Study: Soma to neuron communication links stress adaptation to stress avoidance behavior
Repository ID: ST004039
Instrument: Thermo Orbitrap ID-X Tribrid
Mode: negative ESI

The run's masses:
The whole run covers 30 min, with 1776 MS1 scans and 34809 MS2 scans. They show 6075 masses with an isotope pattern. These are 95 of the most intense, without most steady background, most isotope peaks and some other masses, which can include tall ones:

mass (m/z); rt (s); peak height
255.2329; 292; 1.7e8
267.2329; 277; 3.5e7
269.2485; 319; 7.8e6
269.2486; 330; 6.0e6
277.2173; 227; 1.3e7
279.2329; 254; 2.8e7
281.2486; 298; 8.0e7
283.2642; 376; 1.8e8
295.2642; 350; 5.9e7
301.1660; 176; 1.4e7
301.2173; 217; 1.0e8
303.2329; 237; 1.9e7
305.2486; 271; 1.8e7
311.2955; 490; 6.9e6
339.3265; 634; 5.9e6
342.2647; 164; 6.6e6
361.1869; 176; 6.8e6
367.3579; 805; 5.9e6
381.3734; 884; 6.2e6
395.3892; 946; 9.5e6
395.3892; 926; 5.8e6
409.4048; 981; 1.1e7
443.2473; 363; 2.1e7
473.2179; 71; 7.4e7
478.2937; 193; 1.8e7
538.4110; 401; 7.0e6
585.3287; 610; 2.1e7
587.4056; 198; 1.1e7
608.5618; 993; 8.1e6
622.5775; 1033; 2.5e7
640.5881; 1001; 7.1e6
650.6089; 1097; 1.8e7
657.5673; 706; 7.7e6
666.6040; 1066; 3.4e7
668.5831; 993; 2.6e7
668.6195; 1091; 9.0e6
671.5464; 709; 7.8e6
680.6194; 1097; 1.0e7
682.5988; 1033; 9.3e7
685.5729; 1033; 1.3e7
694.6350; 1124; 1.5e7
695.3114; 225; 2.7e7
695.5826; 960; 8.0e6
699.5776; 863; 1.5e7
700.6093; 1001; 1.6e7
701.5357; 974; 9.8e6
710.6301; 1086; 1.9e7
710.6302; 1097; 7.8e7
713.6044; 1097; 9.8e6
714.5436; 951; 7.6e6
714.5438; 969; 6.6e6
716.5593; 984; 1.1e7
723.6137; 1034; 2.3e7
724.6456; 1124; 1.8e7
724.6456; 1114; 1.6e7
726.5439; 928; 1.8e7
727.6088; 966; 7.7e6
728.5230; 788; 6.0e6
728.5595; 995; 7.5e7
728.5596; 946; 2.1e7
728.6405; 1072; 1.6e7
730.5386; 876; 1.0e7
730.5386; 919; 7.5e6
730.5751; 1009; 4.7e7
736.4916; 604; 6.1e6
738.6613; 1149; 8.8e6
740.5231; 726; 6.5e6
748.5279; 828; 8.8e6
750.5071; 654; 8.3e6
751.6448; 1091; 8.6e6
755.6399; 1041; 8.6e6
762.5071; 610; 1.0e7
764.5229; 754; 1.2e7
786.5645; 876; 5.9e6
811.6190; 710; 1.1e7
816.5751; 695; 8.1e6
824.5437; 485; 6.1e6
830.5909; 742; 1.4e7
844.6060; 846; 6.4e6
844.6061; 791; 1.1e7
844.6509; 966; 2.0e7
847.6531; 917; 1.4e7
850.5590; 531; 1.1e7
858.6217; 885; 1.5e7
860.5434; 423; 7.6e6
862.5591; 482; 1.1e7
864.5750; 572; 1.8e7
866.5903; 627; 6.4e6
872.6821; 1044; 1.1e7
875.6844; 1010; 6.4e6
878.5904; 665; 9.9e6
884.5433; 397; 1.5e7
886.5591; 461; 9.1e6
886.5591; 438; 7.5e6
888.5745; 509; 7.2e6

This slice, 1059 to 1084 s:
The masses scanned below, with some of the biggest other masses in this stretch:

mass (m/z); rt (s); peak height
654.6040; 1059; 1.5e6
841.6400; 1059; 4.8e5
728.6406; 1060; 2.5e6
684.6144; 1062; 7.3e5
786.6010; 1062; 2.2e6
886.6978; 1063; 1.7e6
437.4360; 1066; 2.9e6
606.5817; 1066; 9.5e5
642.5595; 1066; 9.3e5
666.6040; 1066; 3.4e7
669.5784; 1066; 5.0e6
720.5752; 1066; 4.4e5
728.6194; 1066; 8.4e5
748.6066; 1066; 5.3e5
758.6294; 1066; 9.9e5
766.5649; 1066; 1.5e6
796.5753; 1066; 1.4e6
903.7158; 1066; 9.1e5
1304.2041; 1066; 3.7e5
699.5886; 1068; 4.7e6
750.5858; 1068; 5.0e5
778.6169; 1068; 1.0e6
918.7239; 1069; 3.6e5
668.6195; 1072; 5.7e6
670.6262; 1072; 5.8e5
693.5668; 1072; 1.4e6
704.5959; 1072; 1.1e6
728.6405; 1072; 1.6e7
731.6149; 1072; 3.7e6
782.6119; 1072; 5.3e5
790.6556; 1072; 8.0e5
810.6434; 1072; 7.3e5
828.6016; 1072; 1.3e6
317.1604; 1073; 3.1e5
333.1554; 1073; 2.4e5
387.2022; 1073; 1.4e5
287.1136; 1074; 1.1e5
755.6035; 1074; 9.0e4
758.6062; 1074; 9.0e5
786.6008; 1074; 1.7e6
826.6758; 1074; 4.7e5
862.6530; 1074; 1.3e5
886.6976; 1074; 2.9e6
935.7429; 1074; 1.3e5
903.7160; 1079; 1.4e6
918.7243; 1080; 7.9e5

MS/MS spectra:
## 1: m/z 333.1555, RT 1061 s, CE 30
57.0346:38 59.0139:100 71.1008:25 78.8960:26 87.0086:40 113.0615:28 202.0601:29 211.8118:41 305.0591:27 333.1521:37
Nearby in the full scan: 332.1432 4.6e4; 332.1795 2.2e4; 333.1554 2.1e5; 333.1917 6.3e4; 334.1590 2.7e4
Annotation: Best ion formula, uncertain: C15H25O8-. A better scan would help confirm this. Estimated probability 0.86.
Assigned peaks:
333.1521 C15H25O8- precursor
113.0615 C6H9O2-
87.0086 C3H3O3-
59.0139 C2H3O2-
57.0346 C3H5O-

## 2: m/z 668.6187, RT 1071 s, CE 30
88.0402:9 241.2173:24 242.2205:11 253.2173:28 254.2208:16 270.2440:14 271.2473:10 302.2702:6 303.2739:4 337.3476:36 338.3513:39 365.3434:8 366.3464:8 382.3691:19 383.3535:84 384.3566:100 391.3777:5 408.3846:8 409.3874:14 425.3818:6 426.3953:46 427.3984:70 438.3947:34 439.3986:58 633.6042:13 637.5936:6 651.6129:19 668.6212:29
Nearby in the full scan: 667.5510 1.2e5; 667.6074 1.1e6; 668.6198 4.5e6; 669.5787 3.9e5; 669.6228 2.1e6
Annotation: Composition C41H82NO5-; not identified further.

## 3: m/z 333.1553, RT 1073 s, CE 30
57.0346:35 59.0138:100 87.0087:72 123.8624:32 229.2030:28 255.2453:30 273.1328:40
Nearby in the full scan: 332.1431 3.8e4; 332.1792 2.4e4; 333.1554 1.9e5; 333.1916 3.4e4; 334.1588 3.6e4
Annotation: Best ion formula, uncertain: C15H25O8-. Estimated probability 0.62.
Assigned peaks:
87.0087 C3H3O3-
59.0138 C2H3O2-
57.0346 C3H5O-

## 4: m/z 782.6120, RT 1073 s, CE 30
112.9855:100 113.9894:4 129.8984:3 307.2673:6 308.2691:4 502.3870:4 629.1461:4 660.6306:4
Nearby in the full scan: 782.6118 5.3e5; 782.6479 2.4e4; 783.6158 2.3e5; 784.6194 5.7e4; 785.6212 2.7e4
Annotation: Appears at about the same time as scan 2, and together they fit one molecule, C41H83NO5, as [M-H]- there and [M+CF3COO]- here. Likely the lipid Cer 41:0;O4 (C41H83NO5, [M+CF3COO]-). Another ion of the same compound would help confirm this. Estimated probability 0.86.
Assigned peaks:
112.9855 C2F3O2-

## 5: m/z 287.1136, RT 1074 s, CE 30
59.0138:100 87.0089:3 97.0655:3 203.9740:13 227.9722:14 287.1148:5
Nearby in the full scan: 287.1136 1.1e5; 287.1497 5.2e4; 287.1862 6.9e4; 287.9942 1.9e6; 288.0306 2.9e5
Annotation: Best ion formula, uncertain: C13H19O7-. Estimated probability 0.56. The spectrum may be mixed.
Assigned peaks:
287.1148 C13H19O7- precursor
59.0138 C2H3O2-

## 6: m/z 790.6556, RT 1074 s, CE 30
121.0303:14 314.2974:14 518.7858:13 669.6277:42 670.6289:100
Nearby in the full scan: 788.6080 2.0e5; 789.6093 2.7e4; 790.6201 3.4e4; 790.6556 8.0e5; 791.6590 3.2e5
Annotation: Best ion formula, uncertain: C48H88NO7-. A better scan would help confirm this. Estimated probability 0.83.
Assigned peaks:
670.6289 C45H82O3-•
314.2974 C23H38-•
121.0303 C7H5O2-

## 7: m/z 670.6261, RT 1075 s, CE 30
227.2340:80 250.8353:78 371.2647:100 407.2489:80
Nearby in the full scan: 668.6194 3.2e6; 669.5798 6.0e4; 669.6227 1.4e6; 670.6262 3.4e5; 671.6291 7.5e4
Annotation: Best ion formula, uncertain: C41H82NO5-. What was isolated is the M+2 isotope of that ion.

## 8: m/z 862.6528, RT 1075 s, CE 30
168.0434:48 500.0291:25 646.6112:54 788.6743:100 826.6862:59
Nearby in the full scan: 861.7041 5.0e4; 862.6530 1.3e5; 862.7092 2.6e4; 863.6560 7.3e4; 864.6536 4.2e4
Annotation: Composition C47H93NO10P-; not identified further. A better scan would help confirm this.

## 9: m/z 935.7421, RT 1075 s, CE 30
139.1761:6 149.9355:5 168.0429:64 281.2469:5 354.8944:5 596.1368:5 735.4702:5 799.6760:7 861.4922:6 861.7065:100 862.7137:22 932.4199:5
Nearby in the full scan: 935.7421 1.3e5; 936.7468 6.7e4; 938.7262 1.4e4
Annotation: Best ion formula, uncertain: C51H104N2O10P-. Estimated probability 0.71.
Assigned peaks:
861.7065 C48H98N2O8P-
168.0429 C4H11NO4P-

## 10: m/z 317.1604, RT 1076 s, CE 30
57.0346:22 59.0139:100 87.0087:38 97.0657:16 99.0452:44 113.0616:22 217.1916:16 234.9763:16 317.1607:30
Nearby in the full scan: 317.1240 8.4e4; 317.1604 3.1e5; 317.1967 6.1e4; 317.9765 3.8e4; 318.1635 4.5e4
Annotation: Best ion formula, uncertain: C15H25O7-. Estimated probability 0.84.
Assigned peaks:
317.1607 C15H25O7- precursor
113.0616 C6H9O2-
99.0452 C5H7O2-
97.0657 C6H9O-
87.0087 C3H3O3-
59.0139 C2H3O2-
57.0346 C3H5O-

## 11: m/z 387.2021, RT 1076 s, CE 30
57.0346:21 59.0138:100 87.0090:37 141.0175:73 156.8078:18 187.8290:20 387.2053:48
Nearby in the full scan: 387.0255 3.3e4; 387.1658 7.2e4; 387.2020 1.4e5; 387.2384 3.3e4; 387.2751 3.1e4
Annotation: Best ion formula, uncertain: C19H31O8-. Estimated probability 0.57. The spectrum may be mixed.
Assigned peaks:
387.2053 C19H31O8- precursor
87.0090 C3H3O3-
59.0138 C2H3O2-
57.0346 C3H5O-

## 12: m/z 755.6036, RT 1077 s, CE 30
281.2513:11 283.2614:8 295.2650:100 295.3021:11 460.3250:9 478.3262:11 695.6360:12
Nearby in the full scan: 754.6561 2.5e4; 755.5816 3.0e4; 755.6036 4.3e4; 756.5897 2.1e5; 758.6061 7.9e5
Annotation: Best ion formula, uncertain: C44H83O9-. Estimated probability 0.59. The spectrum may be mixed.
Assigned peaks:
295.2650 C19H35O2-

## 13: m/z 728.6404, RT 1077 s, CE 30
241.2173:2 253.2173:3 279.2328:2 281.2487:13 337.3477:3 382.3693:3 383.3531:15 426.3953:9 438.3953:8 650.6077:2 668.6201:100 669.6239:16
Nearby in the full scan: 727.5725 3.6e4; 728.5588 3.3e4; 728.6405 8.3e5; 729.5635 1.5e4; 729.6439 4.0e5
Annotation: Likely formula C41H83NO5 ([M+CH3COO]-, ion C43H86NO7-). Estimated probability 0.99. Likely class: Sphingolipids.
Assigned peaks:
668.6201 C41H82NO5-
438.3953 C27H52NO3-
426.3953 C26H52NO3-
383.3531 C24H47O3-
281.2487 C18H33O2-

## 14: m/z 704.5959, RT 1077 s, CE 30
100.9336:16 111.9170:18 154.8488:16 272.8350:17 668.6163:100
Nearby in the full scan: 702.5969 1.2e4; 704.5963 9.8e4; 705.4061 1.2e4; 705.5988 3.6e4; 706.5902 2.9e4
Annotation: Elutes with scan 4, and the two masses fit one molecule, C41H83NO5, as [M+CF3COO]- there and [M+Cl]- here. So this ion is probably C41H83ClNO5-.

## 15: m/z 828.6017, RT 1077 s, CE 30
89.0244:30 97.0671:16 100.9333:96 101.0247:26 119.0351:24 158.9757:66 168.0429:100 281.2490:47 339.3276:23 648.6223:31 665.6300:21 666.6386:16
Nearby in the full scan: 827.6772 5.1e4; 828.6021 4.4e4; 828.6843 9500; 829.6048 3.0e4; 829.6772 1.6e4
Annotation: Unassigned.

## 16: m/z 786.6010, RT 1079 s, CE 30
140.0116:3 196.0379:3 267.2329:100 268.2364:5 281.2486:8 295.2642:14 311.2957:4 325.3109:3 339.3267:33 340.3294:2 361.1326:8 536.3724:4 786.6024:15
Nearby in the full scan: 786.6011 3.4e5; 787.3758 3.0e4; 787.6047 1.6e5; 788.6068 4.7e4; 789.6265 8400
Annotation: Lipid: PE 17:1_22:0 (C44H86NO8P, [M-H]-).
Assigned peaks:
786.6024 C44H85NO8P- precursor
536.3724 C27H55NO7P-
339.3267 C22H43O2-
311.2957 C20H39O2-
295.2642 C19H35O2-
281.2486 C18H33O2-
267.2329 C17H31O2-

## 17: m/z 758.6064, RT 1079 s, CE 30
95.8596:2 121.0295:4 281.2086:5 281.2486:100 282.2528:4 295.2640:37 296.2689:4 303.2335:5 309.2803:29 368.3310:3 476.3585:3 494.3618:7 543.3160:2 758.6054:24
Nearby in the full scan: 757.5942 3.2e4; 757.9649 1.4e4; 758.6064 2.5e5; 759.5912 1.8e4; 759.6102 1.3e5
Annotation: Likely the lipid PE O-38:1 (C43H86NO7P, [M-H]-). Estimated probability 0.82.
Assigned peaks:
758.6054 C43H85NO7P- precursor
494.3618 C25H53NO6P-
309.2803 C20H37O2-
303.2335 C20H31O2-
295.2640 C19H35O2-
281.2486 C18H33O2-

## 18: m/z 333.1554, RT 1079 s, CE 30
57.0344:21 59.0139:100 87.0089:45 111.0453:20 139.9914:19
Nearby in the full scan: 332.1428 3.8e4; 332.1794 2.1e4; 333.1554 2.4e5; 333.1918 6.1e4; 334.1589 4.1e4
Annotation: Best ion formula, uncertain: C15H25O8-. Estimated probability 0.85.
Assigned peaks:
111.0453 C6H7O2-
87.0089 C3H3O3-
59.0139 C2H3O2-
57.0344 C3H5O-

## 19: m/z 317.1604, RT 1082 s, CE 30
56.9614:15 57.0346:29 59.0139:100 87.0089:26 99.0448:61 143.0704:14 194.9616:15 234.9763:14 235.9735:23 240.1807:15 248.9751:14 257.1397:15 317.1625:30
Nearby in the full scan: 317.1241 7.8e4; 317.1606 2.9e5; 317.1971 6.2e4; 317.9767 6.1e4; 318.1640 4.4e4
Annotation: Best ion formula, uncertain: C15H25O7-. Estimated probability 0.84.
Assigned peaks:
317.1625 C15H25O7- precursor
257.1397 C13H21O5-
99.0448 C5H7O2-
87.0089 C3H3O3-
59.0139 C2H3O2-
57.0346 C3H5O-

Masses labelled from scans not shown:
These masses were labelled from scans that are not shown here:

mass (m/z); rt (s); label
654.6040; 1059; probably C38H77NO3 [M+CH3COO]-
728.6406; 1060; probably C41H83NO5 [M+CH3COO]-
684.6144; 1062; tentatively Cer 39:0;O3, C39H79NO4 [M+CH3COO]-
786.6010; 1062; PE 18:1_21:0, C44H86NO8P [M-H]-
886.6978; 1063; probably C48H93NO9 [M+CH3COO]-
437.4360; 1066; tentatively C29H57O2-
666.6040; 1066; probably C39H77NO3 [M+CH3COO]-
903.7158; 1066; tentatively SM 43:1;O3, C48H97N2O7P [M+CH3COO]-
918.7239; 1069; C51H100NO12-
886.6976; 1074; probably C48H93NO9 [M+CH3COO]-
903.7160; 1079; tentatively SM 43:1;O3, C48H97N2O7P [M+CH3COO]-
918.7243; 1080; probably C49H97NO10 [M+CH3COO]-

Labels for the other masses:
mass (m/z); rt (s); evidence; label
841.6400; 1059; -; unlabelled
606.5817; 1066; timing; probably [M-H]- of the molecule that gives 666.6040 (C39H77NO3)
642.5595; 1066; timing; probably [M+Cl]- of the molecule that gives 666.6040 (C39H77NO3)
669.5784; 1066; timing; probably [M+NO3]- of the molecule that gives 666.6040 (C39H77NO3)
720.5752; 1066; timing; probably [M+CF3COO]- of the molecule that gives 666.6040 (C39H77NO3)
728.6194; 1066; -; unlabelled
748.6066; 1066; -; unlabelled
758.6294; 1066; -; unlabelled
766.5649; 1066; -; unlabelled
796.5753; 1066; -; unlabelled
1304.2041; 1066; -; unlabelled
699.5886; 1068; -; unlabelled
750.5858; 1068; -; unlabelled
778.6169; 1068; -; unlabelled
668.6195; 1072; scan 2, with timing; probably [M-H]- of the molecule that gives 782.6119 (likely Cer 41:0;O4)
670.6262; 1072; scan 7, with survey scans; probably an isotope peak of 668.6195
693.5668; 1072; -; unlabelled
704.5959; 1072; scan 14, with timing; probably [M+Cl]- of the molecule that gives 782.6119 (likely Cer 41:0;O4)
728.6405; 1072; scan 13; probably C41H83NO5 [M+CH3COO]-
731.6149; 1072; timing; probably [M+NO3]- of the molecule that gives 782.6119 (likely Cer 41:0;O4)
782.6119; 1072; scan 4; likely Cer 41:0;O4, C41H83NO5 [M+CF3COO]-
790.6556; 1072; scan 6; tentatively C48H88NO7-
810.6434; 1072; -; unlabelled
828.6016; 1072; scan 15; unlabelled
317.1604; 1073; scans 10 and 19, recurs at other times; tentatively C15H25O7- (perhaps background, or a peak's tail)
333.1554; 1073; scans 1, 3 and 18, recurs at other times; tentatively C15H25O8- (perhaps background, or a peak's tail)
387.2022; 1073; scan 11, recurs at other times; tentatively C19H31O8- (the spectrum may be mixed) (perhaps background, or a peak's tail)
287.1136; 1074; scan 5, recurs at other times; tentatively C13H19O7- (the spectrum may be mixed) (perhaps background, or a peak's tail)
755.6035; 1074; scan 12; tentatively C44H83O9- (the spectrum may be mixed)
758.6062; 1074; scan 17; likely PE O-38:1, C43H86NO7P [M-H]-
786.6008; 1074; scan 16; PE 17:1_22:0, C44H86NO8P [M-H]-
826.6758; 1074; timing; probably [M-H]- of the molecule that gives 886.6976 (C48H93NO9)
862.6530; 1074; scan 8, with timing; probably C47H93NO10P-, though it may just be [M+Cl]- of the molecule that gives 886.6976 (C48H93NO9)
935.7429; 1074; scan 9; tentatively C51H104N2O10P-

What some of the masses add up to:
- At 1066 s, 5 masses probably come from one molecule, C39H77NO3: 666.6040 [M+CH3COO]-, 606.5817 [M-H]-, 642.5595 [M+Cl]-, 669.5784 [M+NO3]- and 720.5752 [M+CF3COO]-.
- At 1072 s, 4 masses probably come from one molecule, likely Cer 41:0;O4 (C41H83NO5): 782.6119 [M+CF3COO]-, 668.6195 [M-H]-, 704.5959 [M+Cl]- and 731.6149 [M+NO3]-.
- At 1074 s, 2 masses probably come from one molecule, C48H93NO9: 886.6976 [M+CH3COO]- and 826.6758 [M-H]-.